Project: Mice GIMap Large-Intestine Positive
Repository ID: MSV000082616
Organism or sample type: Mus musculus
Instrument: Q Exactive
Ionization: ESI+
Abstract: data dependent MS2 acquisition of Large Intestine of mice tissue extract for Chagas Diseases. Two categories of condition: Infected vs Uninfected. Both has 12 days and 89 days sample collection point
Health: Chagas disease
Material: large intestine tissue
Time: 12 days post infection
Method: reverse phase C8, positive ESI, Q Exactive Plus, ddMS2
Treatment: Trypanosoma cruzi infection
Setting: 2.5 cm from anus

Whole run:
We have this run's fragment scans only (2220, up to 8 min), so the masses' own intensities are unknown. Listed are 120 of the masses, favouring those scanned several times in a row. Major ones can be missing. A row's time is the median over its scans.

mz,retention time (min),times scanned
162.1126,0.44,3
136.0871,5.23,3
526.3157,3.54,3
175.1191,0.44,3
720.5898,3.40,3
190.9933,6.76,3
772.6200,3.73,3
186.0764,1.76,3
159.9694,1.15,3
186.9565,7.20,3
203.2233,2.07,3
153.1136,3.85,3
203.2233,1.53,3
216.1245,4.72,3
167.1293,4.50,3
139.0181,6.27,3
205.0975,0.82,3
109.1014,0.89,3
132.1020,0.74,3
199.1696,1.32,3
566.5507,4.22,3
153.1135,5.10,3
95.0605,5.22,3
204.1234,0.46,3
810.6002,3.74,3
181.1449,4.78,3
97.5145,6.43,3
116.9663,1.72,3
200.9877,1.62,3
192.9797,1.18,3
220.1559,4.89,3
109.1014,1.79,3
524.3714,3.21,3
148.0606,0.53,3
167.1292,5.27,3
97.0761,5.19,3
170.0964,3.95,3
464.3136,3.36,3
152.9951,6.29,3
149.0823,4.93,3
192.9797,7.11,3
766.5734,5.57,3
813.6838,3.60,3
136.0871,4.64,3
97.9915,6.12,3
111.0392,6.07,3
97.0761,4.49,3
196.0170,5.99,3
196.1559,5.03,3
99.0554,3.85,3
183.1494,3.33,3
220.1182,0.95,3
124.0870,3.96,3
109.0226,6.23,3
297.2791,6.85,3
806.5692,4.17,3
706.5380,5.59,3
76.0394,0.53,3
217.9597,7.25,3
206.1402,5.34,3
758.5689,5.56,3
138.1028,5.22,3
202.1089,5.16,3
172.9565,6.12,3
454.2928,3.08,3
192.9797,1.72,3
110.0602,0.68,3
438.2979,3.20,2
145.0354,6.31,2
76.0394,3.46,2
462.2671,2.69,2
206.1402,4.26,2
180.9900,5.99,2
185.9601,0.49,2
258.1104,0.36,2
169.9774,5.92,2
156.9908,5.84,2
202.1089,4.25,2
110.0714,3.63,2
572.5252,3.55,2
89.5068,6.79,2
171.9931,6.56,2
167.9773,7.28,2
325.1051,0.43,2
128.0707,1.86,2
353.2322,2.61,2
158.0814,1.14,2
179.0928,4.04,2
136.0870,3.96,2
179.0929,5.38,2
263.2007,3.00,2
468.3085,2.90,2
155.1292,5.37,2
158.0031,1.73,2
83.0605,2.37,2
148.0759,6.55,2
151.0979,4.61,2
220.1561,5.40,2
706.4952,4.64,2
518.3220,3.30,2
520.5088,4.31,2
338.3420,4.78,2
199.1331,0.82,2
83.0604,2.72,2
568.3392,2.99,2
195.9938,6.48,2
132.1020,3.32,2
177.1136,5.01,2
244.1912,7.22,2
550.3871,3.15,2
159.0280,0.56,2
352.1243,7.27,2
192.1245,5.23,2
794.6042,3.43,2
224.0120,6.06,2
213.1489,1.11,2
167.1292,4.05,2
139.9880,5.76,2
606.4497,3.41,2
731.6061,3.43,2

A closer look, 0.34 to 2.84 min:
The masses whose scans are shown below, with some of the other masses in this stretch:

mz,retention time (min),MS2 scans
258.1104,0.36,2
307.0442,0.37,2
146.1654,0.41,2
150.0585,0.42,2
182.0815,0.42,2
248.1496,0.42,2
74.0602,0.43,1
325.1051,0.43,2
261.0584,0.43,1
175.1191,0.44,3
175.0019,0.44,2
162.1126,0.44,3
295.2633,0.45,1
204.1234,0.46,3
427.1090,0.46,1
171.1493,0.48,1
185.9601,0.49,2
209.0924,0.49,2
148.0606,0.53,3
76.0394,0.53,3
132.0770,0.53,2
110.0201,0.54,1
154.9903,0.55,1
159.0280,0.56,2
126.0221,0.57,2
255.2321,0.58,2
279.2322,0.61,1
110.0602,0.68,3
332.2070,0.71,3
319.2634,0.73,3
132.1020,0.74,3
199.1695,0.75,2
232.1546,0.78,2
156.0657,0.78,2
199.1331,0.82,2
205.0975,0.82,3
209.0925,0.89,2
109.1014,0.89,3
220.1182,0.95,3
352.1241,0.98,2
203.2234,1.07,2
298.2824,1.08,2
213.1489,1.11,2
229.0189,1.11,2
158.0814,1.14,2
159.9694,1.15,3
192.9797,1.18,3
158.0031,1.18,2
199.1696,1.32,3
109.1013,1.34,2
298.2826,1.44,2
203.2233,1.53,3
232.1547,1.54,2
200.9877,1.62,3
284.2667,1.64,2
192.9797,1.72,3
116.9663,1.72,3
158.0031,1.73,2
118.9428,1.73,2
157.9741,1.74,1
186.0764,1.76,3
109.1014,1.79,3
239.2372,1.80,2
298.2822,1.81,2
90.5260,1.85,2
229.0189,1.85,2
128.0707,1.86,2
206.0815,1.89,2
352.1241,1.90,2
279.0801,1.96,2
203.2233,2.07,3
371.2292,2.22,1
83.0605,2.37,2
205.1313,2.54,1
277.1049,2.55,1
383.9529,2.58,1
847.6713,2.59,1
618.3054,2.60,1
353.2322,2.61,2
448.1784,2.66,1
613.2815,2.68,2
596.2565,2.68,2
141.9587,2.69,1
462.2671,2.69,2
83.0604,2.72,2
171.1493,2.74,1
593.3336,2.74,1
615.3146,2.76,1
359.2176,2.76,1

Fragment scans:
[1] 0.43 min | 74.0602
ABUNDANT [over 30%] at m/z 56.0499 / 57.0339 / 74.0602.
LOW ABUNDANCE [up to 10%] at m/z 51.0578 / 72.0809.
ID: C3H8NO+; most likely C3H7NO as [M+H]+. No structure assigned. Estimated probability 0.91.
Structure candidates for C3H7NO [M+H]+, most likely first:
Aminoacetone, CC(=O)CN (0.32)
other (0.68)
Fragment ions:
56.0499 C3H6N+ (loss of H2O)
57.0339 C3H5O+ (loss of NH3)
74.0602 C3H8NO+ (precursor)

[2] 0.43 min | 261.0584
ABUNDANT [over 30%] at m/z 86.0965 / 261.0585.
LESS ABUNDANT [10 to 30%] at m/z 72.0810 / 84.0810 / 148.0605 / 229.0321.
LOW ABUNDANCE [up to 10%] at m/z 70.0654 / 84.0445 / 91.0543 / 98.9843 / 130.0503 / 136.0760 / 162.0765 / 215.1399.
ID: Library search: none. Formula: undetermined. Neutral losses: CH4O to 229.0321. Small ions: 130.0503 C5H8NO3+, 91.0543 C7H7+, 84.0445 C4H6NO+, 70.0654 C4H8N+.

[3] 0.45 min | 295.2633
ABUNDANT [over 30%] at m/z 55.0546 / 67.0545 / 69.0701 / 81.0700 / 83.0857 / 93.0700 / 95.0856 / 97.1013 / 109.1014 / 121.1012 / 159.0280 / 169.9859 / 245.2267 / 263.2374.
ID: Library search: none. Formula: undetermined. Neutral losses: CH4O to 263.2374. Small ions: 121.1012 C9H13+, 109.1014 C8H13+, 97.1013 C7H13+, 95.0856 C7H11+, 93.0700 C7H9+, 83.0857 C6H11+, 81.0700 C6H9+, 69.0701 C5H9+, 67.0545 C5H7+, 55.0546 C4H7+.

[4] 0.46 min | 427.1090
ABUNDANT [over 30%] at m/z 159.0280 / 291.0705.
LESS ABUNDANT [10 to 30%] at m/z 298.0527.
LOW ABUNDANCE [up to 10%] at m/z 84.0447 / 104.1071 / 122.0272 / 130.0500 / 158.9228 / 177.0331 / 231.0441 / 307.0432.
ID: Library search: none. Formula: undetermined. Small ions: 130.0500 C5H8NO3+, 84.0447 C4H6NO+.

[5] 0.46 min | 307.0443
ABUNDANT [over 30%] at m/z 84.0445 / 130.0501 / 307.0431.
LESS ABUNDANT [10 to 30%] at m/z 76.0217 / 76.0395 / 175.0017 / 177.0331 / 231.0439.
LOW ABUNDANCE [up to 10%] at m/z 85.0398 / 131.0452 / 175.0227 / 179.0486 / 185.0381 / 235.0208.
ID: Tentative composition C10H12KN4O5+. This ion alone may not settle the call. Estimated probability 0.58.
Fragment ions:
76.0395 C2H6NO2+
84.0445 C4H6NO+
85.0398 C3H5N2O+
130.0501 C5H8NO3+ (loss of C5H4KN3O2)
131.0452 C4H7N2O3+ (loss of C6H5KN2O2)
175.0017 C5H4KN4O+ (loss of C5H8O4)
307.0431 C10H12KN4O5+ (precursor)

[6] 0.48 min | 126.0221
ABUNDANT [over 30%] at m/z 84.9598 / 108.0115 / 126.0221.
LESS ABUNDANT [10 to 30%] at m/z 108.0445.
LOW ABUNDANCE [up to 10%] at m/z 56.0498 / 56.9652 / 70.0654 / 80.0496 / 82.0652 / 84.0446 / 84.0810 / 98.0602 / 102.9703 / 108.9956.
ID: Taurine, NCCS(=O)(=O)O; C2H7NO3S, [M+H]+. No standard was run.

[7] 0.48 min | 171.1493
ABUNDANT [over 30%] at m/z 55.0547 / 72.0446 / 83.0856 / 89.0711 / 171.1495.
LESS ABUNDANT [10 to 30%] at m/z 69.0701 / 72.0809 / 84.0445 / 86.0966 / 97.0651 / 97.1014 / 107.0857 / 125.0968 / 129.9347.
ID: Tentative composition C9H19N2O+. Estimated probability 0.64.
Structure candidates for C9H18N2O [M+H]+, most likely first:
3-Cyclohexyl-1,1-dimethylurea, CN(C)C(=O)NC1CCCCC1 (0.41)
other (0.59)
Fragment ions:
55.0547 C4H7+ (loss of C5H12N2O)
69.0701 C5H9+ (loss of C4H10N2O)
72.0446 C3H6NO+ (loss of C6H13N)
72.0809 C4H10N+ (loss of C5H9NO)
83.0856 C6H11+ (loss of C3H8N2O)
84.0445 C4H6NO+ (loss of C5H13N)
86.0966 C5H12N+ (loss of C4H7NO)
89.0711 C3H9N2O+ (loss of C6H10)
97.0651 C6H9O+ (loss of C3H10N2)
97.1014 C7H13+ (loss of C2H6N2O)
107.0857 C8H11+
125.0968 C8H13O+ (loss of CH6N2)
171.1495 C9H19N2O+ (precursor)

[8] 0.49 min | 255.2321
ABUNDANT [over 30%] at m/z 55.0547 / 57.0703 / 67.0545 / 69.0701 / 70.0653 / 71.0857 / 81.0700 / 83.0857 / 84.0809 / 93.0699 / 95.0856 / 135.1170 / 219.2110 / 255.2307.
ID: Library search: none. Formula: undetermined. Neutral losses: 2 H2O to 219.2110. Small ions: 95.0856 C7H11+, 83.0857 C6H11+, 81.0700 C6H9+, 71.0857 C5H11+, 69.0701 C5H9+, 67.0545 C5H7+, 57.0703 C4H9+, 55.0547 C4H7+.

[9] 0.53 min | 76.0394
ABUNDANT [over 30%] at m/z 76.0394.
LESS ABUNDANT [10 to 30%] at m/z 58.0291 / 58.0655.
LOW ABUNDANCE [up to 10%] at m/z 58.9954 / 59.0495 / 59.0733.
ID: C2H6NO2+; most likely C2H5NO2 as [M+H]+. No structure assigned. Estimated probability 0.99.
Structure candidates for C2H5NO2 [M+H]+, most likely first:
Glycine, NCC(=O)O (0.43)
2-hydroxyacetamide, NC(=O)CO (0.03)
other (0.54)
Fragment ions:
58.0291 C2H4NO+ (loss of H2O)
76.0394 C2H6NO2+ (precursor)

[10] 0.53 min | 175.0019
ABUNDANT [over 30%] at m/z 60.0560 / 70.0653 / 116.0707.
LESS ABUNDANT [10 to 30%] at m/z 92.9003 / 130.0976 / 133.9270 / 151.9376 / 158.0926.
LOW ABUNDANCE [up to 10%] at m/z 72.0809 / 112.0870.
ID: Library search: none. Formula: undetermined.

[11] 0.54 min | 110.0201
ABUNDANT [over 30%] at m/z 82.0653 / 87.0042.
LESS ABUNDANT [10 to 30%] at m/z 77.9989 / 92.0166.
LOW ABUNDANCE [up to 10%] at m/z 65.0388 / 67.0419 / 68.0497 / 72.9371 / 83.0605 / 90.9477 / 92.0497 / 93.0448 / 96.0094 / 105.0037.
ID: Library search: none. Formula: undetermined. Small ions: 65.0388 C5H5+.

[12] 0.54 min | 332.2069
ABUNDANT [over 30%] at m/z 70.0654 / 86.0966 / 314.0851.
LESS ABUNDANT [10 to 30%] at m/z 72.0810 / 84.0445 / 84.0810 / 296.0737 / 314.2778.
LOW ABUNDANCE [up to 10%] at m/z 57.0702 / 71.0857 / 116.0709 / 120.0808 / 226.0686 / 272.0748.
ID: C16H30NO6+; most likely C16H29NO6 as [M+H]+. No structure assigned. Estimated probability 0.79.
Structure candidates for C16H29NO6 [M+H]+, most likely first:
3-hydroxyundecanoyl glutamic acid, CCCCCCCCC(O)CC(=O)NC(CCC(=O)O)C(=O)O (in silico) (0.16)
other (0.84)
Fragment ions:
57.0702 C4H9+
70.0654 C4H8N+
71.0857 C5H11+
72.0810 C4H10N+
84.0445 C4H6NO+
84.0810 C5H10N+
86.0966 C5H12N+
116.0709 C5H10NO2+
120.0808 C8H10N+

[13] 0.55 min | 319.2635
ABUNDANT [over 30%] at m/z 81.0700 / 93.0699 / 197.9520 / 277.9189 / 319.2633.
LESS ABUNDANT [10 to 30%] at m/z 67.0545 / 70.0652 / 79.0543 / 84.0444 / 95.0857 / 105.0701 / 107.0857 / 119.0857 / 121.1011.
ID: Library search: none. Formula: undetermined. Small ions: 121.1011 C9H13+, 119.0857 C9H11+, 107.0857 C8H11+, 105.0701 C8H9+, 95.0857 C7H11+, 93.0699 C7H9+, 84.0444 C4H6NO+, 81.0700 C6H9+, 79.0543 C6H7+, 70.0652 C4H8N+, 67.0545 C5H7+.

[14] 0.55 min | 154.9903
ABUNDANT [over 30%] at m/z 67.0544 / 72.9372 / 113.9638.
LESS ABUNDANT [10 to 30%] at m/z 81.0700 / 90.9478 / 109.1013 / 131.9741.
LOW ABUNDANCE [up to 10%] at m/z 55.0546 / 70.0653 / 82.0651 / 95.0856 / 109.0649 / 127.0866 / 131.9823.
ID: Likely iron adduct ion: FeC4H7N2O+. Estimated probability 0.91.

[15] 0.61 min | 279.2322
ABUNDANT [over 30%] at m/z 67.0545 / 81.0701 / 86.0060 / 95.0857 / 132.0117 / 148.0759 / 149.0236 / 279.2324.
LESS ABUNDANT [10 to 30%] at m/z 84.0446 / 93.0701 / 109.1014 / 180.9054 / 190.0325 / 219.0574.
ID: Composition C18H31O2+; not identified further. Some main peaks are unassigned, so the spectrum may be mixed.

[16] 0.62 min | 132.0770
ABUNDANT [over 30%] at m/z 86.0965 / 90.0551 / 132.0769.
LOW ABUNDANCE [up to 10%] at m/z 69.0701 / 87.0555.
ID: [M+H]+ of C4H9N3O2, probably Creatine, CN(CC(=O)O)C(=N)N. Estimated probability 0.88.
Structure candidates for C4H9N3O2 [M+H]+, most likely first:
Creatine, CN(CC(=O)O)C(=N)N (0.88)
other (0.12)
Fragment ions:
87.0555 C3H7N2O+ (loss of CH3NO)
90.0551 C3H8NO2+ (loss of CH2N2)
132.0769 C4H10N3O2+ (precursor)

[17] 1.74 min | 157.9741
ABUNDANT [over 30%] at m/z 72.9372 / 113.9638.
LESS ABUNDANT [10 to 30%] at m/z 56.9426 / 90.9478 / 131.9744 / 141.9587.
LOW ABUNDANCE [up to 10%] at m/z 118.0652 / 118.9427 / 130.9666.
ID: Likely inorganic or metal-containing ion. Estimated probability 0.80.

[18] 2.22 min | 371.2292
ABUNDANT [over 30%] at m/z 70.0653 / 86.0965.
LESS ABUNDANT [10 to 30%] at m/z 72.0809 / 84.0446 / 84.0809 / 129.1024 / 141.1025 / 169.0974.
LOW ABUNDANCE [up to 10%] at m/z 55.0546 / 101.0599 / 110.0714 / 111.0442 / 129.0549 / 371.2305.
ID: C17H31N4O5+; most likely C17H30N4O5 as [M+H]+. No structure assigned. A better scan would help confirm this. Estimated probability 0.91.
Structure candidates for C17H30N4O5 [M+H]+, most likely first:
CCC(C)C(NC(=O)C1CCCN1C(=O)C(C)N)C(=O)NC(C)C(=O)O (in silico) (0.17)
other (0.83)
Fragment ions:
55.0546 C4H7+
70.0653 C4H8N+
72.0809 C4H10N+
84.0446 C4H6NO+
84.0809 C5H10N+
86.0965 C5H12N+
101.0599 C5H9O2+
110.0714 C5H8N3+
111.0442 C6H7O2+
129.0549 C6H9O3+
129.1024 C6H13N2O+
141.1025 C7H13N2O+
169.0974 C8H13N2O2+
371.2305 C17H31N4O5+ (precursor)

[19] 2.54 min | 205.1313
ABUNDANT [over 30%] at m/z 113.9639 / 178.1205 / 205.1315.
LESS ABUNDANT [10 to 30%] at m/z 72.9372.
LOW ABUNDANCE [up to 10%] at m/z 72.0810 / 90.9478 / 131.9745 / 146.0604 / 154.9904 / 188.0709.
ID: Tentative composition C10H18N2NaO+. A better scan would help confirm this.

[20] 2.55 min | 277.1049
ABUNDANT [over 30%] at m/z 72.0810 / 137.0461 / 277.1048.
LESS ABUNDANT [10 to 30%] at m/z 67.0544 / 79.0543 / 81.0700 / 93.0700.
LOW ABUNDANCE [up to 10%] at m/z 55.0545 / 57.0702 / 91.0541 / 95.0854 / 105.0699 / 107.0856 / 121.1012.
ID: Composition C13H18NaO5+; not identified further. This ion alone may not settle the call. Estimated probability 0.93.
Fragment ions:
55.0545 C4H7+
57.0702 C4H9+
67.0544 C5H7+
79.0543 C6H7+ (loss of C7H11NaO5)
81.0700 C6H9+ (loss of C7H9NaO5)
91.0541 C7H7+ (loss of C6H11NaO5)
93.0700 C7H9+ (loss of C6H9NaO5)
95.0854 C7H11+ (loss of C6H7NaO5)
105.0699 C8H9+ (loss of C5H9NaO5)
107.0856 C8H11+ (loss of C5H7NaO5)
121.1012 C9H13+ (loss of C4H5NaO5)
277.1048 C13H18NaO5+ (precursor)

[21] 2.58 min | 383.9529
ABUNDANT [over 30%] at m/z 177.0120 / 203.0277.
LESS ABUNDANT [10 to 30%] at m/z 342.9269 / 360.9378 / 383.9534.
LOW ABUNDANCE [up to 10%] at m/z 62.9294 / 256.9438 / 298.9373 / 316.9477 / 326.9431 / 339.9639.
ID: Likely inorganic or metal-containing ion. Estimated probability 0.80.

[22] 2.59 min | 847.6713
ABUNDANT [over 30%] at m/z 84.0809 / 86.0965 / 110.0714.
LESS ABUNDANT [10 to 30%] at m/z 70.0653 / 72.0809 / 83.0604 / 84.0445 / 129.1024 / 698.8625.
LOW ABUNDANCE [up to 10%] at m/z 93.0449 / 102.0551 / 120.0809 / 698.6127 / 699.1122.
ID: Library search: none. Formula: undetermined. Small ions: 129.1024 C6H13N2O+, 120.0809 C8H10N+, 110.0714 C5H8N3+, 93.0449 C5H5N2+, 86.0965 C5H12N+, 84.0809 C5H10N+, 84.0445 C4H6NO+, 83.0604 C4H7N2+, 72.0809 C4H10N+, 70.0653 C4H8N+.

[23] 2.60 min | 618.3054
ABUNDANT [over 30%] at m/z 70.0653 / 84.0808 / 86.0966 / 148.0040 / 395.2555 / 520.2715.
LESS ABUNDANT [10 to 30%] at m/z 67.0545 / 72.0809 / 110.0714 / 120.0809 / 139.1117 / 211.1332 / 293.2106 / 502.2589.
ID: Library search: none. Formula: undetermined. Small ions: 139.1117 C9H15O+, 120.0809 C8H10N+, 110.0714 C5H8N3+, 86.0966 C5H12N+, 84.0808 C5H10N+, 72.0809 C4H10N+, 70.0653 C4H8N+, 67.0545 C5H7+.

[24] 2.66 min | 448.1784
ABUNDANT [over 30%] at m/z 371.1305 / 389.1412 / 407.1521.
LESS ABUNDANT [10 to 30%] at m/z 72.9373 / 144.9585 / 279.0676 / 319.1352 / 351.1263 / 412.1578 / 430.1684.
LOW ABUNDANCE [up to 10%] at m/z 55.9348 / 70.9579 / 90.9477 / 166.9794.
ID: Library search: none. Formula: undetermined. Neutral losses: H2O to 430.1684, 2 H2O to 412.1578, C5H7NO3 to 319.1352.

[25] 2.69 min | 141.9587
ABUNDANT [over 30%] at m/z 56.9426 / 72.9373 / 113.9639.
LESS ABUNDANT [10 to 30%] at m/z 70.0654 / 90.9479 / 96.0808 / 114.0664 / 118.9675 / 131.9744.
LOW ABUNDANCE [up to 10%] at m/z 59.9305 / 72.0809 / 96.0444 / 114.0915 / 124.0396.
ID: Likely iron adduct ion: FeC3H4NO2+. Estimated probability 0.97.

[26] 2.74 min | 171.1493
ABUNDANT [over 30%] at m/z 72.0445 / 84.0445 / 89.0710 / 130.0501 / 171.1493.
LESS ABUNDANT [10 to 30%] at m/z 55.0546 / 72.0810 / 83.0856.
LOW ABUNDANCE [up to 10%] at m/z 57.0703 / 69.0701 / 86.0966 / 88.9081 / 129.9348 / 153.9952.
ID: C9H19N2O+; most likely C9H18N2O as [M+H]+. No structure assigned. Estimated probability 0.85.
Structure candidates for C9H18N2O [M+H]+, most likely first:
3-Cyclohexyl-1,1-dimethylurea, CN(C)C(=O)NC1CCCCC1 (0.45)
other (0.55)
Fragment ions:
55.0546 C4H7+ (loss of C5H12N2O)
57.0703 C4H9+ (loss of C5H10N2O)
69.0701 C5H9+ (loss of C4H10N2O)
72.0445 C3H6NO+ (loss of C6H13N)
72.0810 C4H10N+ (loss of C5H9NO)
83.0856 C6H11+ (loss of C3H8N2O)
84.0445 C4H6NO+ (loss of C5H13N)
86.0966 C5H12N+ (loss of C4H7NO)
89.0710 C3H9N2O+ (loss of C6H10)
171.1493 C9H19N2O+ (precursor)

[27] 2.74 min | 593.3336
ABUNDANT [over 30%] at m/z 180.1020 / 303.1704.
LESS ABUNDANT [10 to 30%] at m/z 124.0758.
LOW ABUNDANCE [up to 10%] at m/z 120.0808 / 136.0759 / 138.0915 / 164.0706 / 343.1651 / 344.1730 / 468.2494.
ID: [M+H]+ of C33H44N4O6, probably Urobilinogen, CCC1=C(C)C(Cc2[nH]c(Cc3[nH]c(CC4NC(=O)C(C)=C4CC)c(C)c3CCC(=O)O)c(CCC(=O)O)c2C)NC1=O. Estimated probability 0.71.
Structure candidates for C33H44N4O6 [M+H]+, most likely first:
Urobilinogen, CCC1=C(C)C(Cc2[nH]c(Cc3[nH]c(CC4NC(=O)C(C)=C4CC)c(C)c3CCC(=O)O)c(CCC(=O)O)c2C)NC1=O (0.71)
CCC1=C(C)C(Cc2[nH]c(Cc3[nH]c(CC4NC(=O)C(CC)=C4C)c(C)c3CCC(=O)O)c(CCC(=O)O)c2C)NC1=O (0.06)
other (0.23)
Fragment ions:
120.0808 C8H10N+
124.0758 C7H10NO+
136.0759 C8H10NO+
138.0915 C8H12NO+
164.0706 C9H10NO2+
180.1020 C10H14NO2+
303.1704 C17H23N2O3+
343.1651 C19H23N2O4+
468.2494 C26H34N3O5+ (loss of C7H11NO)

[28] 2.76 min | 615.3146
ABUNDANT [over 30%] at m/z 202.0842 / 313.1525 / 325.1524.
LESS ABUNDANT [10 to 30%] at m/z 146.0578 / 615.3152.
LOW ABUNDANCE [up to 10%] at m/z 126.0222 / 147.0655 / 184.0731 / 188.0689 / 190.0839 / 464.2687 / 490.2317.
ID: Appears at about the same time as scan 27, and the two masses fit one molecule, C33H44N4O6, as [M+H]+ there and [M+Na]+ here. [M+Na]+ of C33H44N4O6, probably Urobilinogen, CCC1=C(C)C(Cc2[nH]c(Cc3[nH]c(CC4NC(=O)C(C)=C4CC)c(C)c3CCC(=O)O)c(CCC(=O)O)c2C)NC1=O. Estimated probability 0.73.
Structure candidates for C33H44N4O6 [M+Na]+, most likely first:
Urobilinogen, CCC1=C(C)C(Cc2[nH]c(Cc3[nH]c(CC4NC(=O)C(C)=C4CC)c(C)c3CCC(=O)O)c(CCC(=O)O)c2C)NC1=O (0.73)
CCC1=C(C)C(Cc2[nH]c(Cc3[nH]c(CC4NC(=O)C(CC)=C4C)c(C)c3CCC(=O)O)c(CCC(=O)O)c2C)NC1=O (0.08)
other (0.19)
Fragment ions:
146.0578 C7H9NNaO+
188.0689 C9H11NNaO2+
190.0839 C9H13NNaO2+
202.0842 C10H13NNaO2+
313.1525 C16H22N2NaO3+
325.1524 C17H22N2NaO3+
615.3152 C33H44N4NaO6+ (precursor)

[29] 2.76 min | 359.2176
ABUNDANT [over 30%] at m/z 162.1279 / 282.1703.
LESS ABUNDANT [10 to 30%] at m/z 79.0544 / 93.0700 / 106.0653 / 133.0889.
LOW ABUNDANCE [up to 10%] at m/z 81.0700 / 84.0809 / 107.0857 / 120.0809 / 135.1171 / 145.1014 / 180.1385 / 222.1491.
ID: Tentative composition C17H31N2O6+. A better scan would help confirm this. Estimated probability 0.72.
Fragment ions:
79.0544 C6H7+
81.0700 C6H9+
84.0809 C5H10N+
93.0700 C7H9+
106.0653 C7H8N+
107.0857 C8H11+
120.0809 C8H10N+
133.0889 C9H11N+•
135.1171 C10H15+
145.1014 C11H13+
162.1279 C11H16N+ (loss of C6H15NO6)
180.1385 C11H18NO+ (loss of C6H13NO5)
222.1491 C13H20NO2+ (loss of C4H11NO4)
282.1703 C15H24NO4+ (loss of C2H7NO2)

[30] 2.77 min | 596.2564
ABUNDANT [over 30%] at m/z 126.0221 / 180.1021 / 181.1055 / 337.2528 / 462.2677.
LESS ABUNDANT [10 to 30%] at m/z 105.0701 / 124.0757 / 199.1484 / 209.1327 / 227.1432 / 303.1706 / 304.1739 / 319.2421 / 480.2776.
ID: Tentatively 3-Sulfocholyltaurine, CC(CCC(=O)NCCS(=O)(=O)O)C1CCC2C3C(O)CC4CC(OS(=O)(=O)O)CCC4(C)C3CC(O)C12C or a related isomer (C26H45NO10S2, [M+H]+). Estimated probability 0.52. Class: Steroids and steroid derivatives.
Structure candidates for C26H45NO10S2 [M+H]+, most likely first:
3-Sulfocholyltaurine, CC(CCC(=O)NCCS(=O)(=O)O)C1CCC2C3C(O)CC4CC(OS(=O)(=O)O)CCC4(C)C3CC(O)C12C (0.16)
CC(CCC(=O)NCCS(=O)(=O)O)C1CCC2C3C(OS(=O)(=O)O)CC4CC(O)CCC4(C)C3CC(O)C12C (0.10)
CC(CCC(=O)NCCS(=O)(=O)O)C1CCC2C3C(OS(=O)(=O)O)C(O)C4CC(O)CCC4(C)C3CCC12C (0.04)
other (0.70)
Fragment ions:
105.0701 C8H9+
124.0757 C7H10NO+
126.0221 C2H8NO3S+
180.1021 C10H14NO2+
199.1484 C15H19+
209.1327 C16H17+
227.1432 C16H19O+
304.1739 C18H26NOS+
319.2421 C24H31+
337.2528 C24H33O+

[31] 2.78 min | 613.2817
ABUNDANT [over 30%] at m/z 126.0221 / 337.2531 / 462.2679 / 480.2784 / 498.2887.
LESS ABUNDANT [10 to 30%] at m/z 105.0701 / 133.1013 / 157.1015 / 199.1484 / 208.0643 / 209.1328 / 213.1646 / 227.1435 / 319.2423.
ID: Appears at about the same time as scan 30, and the two masses fit one molecule, C26H45NO10S2, as [M+H]+ there and [M+NH4]+ here. The ion is then C26H49N2O10S2+.
Fragment ions:
105.0701 C8H9+
126.0221 C2H8NO3S+
133.1013 C10H13+
157.1015 C12H13+
199.1484 C15H19+
208.0643 C7H14NO4S+
213.1646 C16H21+
227.1435 C16H19O+

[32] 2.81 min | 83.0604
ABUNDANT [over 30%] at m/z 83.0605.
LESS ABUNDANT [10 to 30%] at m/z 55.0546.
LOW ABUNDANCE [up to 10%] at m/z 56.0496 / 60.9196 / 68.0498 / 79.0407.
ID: C4H7N2+; most likely C4H6N2 as [M+H]+. No structure assigned.

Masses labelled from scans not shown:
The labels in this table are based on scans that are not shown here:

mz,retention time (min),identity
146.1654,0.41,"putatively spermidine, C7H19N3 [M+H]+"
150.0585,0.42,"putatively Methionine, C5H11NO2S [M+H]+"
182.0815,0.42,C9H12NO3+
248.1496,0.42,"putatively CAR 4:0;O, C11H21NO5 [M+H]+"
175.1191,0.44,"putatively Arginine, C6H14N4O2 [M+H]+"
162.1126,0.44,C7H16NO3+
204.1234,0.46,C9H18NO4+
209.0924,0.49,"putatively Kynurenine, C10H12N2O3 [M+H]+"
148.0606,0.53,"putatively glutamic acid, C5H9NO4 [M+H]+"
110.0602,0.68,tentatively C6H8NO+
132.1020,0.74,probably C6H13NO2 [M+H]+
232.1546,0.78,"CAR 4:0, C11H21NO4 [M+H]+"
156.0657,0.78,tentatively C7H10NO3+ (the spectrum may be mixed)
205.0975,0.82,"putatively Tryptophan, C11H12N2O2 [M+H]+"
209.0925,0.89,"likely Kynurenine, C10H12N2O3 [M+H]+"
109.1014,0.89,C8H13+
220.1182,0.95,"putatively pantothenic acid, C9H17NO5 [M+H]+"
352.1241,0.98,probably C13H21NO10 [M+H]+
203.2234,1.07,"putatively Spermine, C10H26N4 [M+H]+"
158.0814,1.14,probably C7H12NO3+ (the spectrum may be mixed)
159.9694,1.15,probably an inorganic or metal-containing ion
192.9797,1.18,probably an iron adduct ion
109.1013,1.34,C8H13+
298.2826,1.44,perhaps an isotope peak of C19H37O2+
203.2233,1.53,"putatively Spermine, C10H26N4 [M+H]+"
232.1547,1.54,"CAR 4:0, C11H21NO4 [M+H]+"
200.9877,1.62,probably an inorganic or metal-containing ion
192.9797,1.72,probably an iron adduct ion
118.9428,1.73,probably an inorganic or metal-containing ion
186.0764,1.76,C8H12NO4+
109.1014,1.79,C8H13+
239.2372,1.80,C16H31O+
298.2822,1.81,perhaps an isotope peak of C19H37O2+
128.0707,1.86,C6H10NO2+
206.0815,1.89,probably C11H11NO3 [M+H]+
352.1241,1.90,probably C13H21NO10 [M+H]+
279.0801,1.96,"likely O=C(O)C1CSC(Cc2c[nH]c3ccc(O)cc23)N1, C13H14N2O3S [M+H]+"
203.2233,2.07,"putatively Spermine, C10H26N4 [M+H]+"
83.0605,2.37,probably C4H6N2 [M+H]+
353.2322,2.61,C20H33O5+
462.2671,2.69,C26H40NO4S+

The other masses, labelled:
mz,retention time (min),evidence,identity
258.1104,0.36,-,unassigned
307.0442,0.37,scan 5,tentatively C10H12KN4O5+
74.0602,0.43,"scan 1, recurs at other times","probably C3H7NO [M+H]+ (perhaps background, or a peak's tail)"
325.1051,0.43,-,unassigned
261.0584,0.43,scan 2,unassigned
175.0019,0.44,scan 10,unassigned
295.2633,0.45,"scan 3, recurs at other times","unassigned (perhaps background, or a peak's tail)"
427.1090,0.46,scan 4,unassigned
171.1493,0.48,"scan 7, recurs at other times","tentatively C9H19N2O+ (perhaps background, or a peak's tail)"
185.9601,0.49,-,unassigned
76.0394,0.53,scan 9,probably C2H5NO2 [M+H]+
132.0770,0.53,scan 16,"likely Creatine, C4H9N3O2 [M+H]+"
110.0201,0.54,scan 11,unassigned
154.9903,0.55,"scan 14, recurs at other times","probably an iron adduct ion (perhaps background, or a peak's tail)"
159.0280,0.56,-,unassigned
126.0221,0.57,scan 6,"likely Taurine, C2H7NO3S [M+H]+"
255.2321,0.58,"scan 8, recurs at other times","unassigned (perhaps background, or a peak's tail)"
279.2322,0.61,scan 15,probably C18H31O2+ (the spectrum may be mixed)
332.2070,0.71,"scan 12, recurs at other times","probably C16H29NO6 [M+H]+ (perhaps background, or a peak's tail)"
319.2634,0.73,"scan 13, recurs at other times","unassigned (perhaps background, or a peak's tail)"
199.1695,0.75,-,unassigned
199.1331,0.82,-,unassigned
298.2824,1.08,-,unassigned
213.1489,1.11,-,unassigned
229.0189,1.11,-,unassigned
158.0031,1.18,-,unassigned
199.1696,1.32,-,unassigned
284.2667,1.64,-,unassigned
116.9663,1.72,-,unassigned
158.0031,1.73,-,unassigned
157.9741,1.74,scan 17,probably an inorganic or metal-containing ion
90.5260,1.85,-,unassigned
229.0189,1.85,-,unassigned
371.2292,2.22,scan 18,probably C17H30N4O5 [M+H]+
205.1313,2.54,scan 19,tentatively C10H18N2NaO+
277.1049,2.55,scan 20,probably C13H18NaO5+
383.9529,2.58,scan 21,probably an inorganic or metal-containing ion
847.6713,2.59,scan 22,unassigned
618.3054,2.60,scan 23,unassigned
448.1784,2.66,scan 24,unassigned
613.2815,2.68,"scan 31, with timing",probably [M+NH4]+ of the molecule that gives 596.2565 (tentatively 3-Sulfocholyltaurine or an isomer)
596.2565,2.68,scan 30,"tentatively 3-Sulfocholyltaurine or an isomer, C26H45NO10S2 [M+H]+"
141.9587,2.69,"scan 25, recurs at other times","probably an iron adduct ion (perhaps background, or a peak's tail)"
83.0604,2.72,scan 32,probably C4H6N2 [M+H]+
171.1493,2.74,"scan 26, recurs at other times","probably C9H18N2O [M+H]+ (perhaps background, or a peak's tail)"
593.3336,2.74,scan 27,"likely Urobilinogen, C33H44N4O6 [M+H]+"
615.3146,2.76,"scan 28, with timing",probably [M+Na]+ of the molecule that gives 593.3336 (likely Urobilinogen)
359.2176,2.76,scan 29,tentatively C17H31N2O6+

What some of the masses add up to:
- At 2.68 min, 2 masses probably come from one molecule, tentatively 3-Sulfocholyltaurine or an isomer (C26H45NO10S2): 596.2565 [M+H]+ and 613.2815 [M+NH4]+.
- At 2.74 min, 2 masses probably come from one molecule, likely Urobilinogen (C33H44N4O6): 593.3336 [M+H]+ and 615.3146 [M+Na]+.